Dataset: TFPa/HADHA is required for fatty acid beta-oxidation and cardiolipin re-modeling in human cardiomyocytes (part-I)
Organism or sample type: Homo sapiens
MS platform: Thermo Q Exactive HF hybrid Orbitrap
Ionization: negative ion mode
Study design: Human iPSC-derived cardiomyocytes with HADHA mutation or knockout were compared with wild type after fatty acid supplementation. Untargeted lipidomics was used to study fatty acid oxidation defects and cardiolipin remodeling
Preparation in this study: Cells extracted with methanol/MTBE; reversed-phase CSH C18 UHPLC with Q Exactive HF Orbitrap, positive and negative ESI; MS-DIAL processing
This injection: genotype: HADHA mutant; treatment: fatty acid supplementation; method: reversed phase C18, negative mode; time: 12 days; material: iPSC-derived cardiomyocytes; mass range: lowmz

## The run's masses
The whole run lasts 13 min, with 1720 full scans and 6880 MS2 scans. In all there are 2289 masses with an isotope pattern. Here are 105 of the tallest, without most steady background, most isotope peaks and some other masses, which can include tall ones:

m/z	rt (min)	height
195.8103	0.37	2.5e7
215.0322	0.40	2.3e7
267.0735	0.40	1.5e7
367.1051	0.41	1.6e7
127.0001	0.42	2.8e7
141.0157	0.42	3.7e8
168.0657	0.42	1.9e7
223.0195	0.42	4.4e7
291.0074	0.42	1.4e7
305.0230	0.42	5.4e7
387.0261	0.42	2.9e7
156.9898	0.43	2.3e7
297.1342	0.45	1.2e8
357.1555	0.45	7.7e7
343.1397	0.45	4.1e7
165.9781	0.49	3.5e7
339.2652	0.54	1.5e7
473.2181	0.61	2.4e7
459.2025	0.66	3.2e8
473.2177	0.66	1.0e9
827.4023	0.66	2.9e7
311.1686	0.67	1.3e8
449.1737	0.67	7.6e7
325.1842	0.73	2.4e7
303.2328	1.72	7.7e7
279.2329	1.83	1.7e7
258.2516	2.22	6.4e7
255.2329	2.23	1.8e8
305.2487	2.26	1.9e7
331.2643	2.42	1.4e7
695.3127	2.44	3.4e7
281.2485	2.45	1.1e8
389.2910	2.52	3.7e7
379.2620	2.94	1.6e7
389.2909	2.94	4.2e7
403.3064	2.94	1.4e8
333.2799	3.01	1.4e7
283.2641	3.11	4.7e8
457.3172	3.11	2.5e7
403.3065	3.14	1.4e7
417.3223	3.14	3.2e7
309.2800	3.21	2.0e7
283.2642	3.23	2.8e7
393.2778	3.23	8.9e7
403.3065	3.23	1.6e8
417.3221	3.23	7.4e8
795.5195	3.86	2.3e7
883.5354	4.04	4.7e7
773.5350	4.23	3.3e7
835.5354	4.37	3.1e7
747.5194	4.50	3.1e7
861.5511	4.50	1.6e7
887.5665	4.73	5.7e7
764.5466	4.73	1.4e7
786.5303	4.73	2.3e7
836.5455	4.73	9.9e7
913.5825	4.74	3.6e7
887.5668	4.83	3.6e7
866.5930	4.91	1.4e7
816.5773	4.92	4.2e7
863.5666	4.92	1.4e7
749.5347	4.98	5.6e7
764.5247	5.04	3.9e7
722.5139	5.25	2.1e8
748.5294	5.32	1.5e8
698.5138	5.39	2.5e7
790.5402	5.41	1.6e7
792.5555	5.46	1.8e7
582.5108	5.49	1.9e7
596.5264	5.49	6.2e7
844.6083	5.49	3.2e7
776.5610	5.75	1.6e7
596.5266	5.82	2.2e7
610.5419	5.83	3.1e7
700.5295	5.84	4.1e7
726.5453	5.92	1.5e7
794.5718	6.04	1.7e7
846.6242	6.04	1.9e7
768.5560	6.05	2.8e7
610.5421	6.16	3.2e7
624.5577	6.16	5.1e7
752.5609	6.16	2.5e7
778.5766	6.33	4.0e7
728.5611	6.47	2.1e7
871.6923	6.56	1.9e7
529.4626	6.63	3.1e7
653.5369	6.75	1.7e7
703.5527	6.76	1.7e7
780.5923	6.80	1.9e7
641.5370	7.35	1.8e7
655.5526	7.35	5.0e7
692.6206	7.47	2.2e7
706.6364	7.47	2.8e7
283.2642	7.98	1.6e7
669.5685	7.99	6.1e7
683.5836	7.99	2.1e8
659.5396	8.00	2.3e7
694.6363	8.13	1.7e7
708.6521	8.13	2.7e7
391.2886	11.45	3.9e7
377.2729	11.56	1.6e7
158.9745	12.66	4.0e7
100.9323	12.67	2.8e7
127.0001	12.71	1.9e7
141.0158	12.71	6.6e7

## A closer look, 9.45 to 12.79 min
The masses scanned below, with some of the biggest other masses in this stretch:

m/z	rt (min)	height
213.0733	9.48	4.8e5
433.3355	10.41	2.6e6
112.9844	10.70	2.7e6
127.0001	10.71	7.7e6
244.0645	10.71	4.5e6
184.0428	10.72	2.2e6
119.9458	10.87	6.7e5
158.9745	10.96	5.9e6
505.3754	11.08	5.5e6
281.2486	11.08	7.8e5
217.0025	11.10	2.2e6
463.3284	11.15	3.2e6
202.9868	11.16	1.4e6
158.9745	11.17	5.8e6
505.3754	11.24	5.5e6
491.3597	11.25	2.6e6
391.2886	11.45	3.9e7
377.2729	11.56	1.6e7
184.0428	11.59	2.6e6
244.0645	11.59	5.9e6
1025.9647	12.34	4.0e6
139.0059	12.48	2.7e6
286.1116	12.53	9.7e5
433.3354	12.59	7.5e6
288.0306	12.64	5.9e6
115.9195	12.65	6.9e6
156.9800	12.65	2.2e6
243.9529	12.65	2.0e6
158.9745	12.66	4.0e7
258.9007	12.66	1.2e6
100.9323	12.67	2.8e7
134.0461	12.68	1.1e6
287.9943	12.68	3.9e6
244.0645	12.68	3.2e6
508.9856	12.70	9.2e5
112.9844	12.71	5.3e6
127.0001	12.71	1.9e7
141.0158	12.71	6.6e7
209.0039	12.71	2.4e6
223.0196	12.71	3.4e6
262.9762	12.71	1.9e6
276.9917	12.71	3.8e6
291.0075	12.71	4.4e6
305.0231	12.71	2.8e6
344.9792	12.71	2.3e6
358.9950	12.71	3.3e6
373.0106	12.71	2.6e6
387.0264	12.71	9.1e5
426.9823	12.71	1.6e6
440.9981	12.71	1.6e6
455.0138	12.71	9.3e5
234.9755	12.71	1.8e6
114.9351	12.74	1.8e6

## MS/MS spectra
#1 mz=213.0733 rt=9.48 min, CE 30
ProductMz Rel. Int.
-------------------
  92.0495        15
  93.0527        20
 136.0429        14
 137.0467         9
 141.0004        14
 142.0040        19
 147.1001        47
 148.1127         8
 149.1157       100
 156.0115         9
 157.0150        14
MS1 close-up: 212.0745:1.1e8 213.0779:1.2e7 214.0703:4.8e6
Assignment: Unknown. The spectrum may be mixed.

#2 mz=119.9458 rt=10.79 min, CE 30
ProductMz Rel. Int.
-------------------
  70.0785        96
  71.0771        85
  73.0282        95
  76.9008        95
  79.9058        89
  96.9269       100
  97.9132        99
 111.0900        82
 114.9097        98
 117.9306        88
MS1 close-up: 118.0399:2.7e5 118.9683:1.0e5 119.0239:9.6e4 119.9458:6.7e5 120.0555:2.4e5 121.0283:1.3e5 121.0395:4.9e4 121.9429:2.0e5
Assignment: Reads as inorganic or metal-containing ion.

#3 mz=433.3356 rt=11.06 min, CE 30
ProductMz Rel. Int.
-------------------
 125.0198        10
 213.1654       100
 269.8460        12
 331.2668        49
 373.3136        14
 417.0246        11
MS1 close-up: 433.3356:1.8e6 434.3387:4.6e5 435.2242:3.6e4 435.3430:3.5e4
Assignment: Neutral losses: C2H4O2 to 373.3136. Ranked ion formulas (unconfirmed): C24H49O4S- 0.11.

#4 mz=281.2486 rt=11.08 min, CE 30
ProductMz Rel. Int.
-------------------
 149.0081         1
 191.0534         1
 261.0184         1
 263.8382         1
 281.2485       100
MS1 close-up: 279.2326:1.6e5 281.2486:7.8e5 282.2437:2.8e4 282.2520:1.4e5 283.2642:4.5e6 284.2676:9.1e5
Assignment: Tentative composition C18H33O2-.

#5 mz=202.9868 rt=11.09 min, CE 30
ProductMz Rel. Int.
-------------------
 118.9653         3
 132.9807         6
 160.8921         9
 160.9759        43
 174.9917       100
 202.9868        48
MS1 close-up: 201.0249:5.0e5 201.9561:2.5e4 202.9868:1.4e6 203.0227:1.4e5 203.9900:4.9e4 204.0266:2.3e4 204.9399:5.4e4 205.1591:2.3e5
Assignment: Neutral losses: CO to 174.9917, C2H2O to 160.9759. Ranked ion formulas (unconfirmed): C5H4N2O5P- 0.68. Assuming C5H4N2O5P-: fragment formulas: 174.9917 C4H4N2O4P-, 160.9759 C3H2N2O4P-, 132.9807 C2H2N2O3P-.

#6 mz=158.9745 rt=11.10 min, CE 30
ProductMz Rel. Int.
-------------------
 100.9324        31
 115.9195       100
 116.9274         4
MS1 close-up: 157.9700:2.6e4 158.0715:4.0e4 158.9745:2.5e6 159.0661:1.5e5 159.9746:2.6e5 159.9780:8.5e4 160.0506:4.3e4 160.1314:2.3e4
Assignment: Reads as inorganic or metal-containing ion.

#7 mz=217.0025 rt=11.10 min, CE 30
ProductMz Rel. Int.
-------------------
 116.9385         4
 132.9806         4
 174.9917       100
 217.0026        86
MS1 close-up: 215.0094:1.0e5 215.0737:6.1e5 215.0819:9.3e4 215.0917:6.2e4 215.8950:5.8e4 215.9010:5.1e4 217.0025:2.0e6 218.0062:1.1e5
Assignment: Reads as inorganic or metal-containing ion. This scan alone may not settle the call.

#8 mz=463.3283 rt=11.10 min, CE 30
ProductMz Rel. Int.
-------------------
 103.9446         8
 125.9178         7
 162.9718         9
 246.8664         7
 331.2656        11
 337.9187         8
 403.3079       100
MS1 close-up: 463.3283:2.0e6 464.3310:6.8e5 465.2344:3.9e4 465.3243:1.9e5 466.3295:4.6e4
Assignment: Composition C24H47O8-; not identified further. This scan alone may not settle the call.

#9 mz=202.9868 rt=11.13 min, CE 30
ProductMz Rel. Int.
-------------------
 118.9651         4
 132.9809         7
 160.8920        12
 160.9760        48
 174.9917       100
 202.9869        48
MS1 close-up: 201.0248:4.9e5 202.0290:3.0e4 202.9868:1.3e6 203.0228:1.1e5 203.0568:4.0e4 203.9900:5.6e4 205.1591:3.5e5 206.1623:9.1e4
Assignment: Neutral losses: CO to 174.9917, C2H2O to 160.9760. Ranked ion formulas (unconfirmed): C5H4N2O5P- 0.66. Assuming C5H4N2O5P-: fragment formulas: 174.9917 C4H4N2O4P-, 160.9760 C3H2N2O4P-, 132.9809 C2H2N2O3P-.

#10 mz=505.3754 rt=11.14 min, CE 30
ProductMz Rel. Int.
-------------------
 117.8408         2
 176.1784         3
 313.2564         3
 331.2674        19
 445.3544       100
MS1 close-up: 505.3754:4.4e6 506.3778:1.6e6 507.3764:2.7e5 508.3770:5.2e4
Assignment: Composition C27H53O8-; not identified further. This scan alone may not settle the call.
Peaks: 445.3544 C25H49O6-

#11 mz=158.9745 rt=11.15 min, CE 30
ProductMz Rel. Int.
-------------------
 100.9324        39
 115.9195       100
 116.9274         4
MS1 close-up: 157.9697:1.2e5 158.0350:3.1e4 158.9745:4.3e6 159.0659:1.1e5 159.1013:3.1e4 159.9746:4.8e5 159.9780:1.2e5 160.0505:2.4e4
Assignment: Reads as inorganic or metal-containing ion.

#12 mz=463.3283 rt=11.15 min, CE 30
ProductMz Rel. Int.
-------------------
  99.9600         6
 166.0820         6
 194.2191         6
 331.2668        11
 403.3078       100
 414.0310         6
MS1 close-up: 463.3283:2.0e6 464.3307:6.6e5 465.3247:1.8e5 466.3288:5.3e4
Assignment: Tentative composition C24H47O8-.

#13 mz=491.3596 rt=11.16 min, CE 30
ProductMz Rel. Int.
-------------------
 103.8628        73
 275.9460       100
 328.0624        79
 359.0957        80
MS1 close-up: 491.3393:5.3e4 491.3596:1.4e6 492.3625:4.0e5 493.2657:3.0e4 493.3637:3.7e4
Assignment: Tentative composition C26H51O8-. This scan alone may not settle the call. Some main peaks are unassigned, so the spectrum may be mixed.

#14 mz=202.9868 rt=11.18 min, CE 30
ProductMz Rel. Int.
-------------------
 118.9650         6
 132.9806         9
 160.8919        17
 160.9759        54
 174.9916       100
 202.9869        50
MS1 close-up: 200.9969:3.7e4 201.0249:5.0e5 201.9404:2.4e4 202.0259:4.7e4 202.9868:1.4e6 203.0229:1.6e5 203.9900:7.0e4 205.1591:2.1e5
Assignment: Neutral losses: CO to 174.9916, C2H2O to 160.9759. Ranked ion formulas (unconfirmed): C5H4N2O5P- 0.74. Assuming C5H4N2O5P-: fragments: 174.9916 C4H4N2O4P-, 160.9759 C3H2N2O4P-, 132.9806 C2H2N2O3P-.

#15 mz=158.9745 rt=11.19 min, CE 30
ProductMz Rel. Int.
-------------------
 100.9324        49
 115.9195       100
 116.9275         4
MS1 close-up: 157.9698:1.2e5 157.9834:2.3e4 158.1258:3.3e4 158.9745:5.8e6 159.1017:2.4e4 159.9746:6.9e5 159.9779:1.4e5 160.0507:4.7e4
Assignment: Reads as inorganic or metal-containing ion.

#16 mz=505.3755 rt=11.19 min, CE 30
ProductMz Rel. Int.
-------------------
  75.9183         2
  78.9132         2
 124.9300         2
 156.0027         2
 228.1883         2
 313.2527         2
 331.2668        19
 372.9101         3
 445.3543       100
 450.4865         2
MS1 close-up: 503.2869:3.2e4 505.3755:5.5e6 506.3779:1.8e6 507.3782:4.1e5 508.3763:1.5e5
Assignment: Composition C27H53O8-; not identified further. This scan alone may not settle the call.
Peaks: 445.3543 C25H49O6-

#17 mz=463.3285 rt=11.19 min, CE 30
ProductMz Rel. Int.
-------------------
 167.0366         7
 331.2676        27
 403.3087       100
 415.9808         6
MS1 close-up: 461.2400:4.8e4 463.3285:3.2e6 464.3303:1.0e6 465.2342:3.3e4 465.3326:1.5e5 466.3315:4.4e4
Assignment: Composition C24H47O8-; not identified further. This scan alone may not settle the call.

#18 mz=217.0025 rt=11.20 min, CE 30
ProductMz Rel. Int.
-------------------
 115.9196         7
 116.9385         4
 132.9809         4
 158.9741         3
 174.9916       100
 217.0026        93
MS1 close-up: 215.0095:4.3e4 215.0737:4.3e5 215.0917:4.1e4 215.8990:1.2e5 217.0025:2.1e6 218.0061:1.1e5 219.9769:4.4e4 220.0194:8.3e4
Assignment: Reads as inorganic or metal-containing ion. This scan alone may not settle the call.

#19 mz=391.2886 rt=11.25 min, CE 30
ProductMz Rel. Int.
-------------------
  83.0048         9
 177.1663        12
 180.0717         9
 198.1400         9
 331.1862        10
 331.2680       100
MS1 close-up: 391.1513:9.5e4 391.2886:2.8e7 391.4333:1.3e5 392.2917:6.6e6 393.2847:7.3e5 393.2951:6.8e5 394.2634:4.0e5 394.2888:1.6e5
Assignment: Ranked ion formulas (unconfirmed): C21H43O4S- 0.09.

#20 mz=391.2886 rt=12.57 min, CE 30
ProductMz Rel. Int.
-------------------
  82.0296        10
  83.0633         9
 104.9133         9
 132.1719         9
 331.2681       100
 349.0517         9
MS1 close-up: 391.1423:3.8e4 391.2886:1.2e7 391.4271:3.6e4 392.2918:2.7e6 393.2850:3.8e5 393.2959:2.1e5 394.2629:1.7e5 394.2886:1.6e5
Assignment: Ranked ion formulas (unconfirmed): C21H43O4S- 0.09.

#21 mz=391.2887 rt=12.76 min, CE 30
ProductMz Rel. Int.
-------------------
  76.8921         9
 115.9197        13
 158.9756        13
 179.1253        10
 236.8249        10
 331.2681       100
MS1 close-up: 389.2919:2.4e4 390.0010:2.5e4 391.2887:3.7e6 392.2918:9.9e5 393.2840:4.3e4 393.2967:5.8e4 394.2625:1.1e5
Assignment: Neutral losses: C2H4O2 to 331.2681. Ranked ion formulas (unconfirmed): C21H43O4S- 0.09.

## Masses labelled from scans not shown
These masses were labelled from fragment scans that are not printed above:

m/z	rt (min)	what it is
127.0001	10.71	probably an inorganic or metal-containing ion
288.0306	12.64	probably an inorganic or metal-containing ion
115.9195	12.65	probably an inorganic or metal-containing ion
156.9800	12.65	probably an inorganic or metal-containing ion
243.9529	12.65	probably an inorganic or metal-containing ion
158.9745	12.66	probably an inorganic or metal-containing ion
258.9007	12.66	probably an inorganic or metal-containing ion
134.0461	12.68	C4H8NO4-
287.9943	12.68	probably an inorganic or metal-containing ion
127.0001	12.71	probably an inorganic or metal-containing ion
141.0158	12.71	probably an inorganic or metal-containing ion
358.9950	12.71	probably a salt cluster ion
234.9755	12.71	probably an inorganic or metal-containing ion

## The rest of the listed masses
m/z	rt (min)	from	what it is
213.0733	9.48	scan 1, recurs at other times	not assigned (perhaps background, or a peak's tail)
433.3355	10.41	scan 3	not assigned
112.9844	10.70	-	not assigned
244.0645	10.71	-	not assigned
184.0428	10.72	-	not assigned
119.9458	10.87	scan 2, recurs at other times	probably an inorganic or metal-containing ion (perhaps background, or a peak's tail)
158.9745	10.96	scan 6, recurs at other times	probably an inorganic or metal-containing ion (perhaps background, or a peak's tail)
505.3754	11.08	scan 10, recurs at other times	probably C27H53O8- (perhaps background, or a peak's tail)
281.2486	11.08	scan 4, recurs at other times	tentatively C18H33O2- (perhaps background, or a peak's tail)
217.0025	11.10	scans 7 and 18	probably an inorganic or metal-containing ion
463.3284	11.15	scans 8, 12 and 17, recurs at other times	probably C24H47O8- (perhaps background, or a peak's tail)
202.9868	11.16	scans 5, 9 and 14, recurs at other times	not assigned (perhaps background, or a peak's tail)
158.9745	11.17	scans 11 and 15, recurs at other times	probably an inorganic or metal-containing ion (perhaps background, or a peak's tail)
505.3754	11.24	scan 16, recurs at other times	probably C27H53O8- (perhaps background, or a peak's tail)
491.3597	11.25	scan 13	tentatively C26H51O8- (the spectrum may be mixed)
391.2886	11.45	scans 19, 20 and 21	not assigned
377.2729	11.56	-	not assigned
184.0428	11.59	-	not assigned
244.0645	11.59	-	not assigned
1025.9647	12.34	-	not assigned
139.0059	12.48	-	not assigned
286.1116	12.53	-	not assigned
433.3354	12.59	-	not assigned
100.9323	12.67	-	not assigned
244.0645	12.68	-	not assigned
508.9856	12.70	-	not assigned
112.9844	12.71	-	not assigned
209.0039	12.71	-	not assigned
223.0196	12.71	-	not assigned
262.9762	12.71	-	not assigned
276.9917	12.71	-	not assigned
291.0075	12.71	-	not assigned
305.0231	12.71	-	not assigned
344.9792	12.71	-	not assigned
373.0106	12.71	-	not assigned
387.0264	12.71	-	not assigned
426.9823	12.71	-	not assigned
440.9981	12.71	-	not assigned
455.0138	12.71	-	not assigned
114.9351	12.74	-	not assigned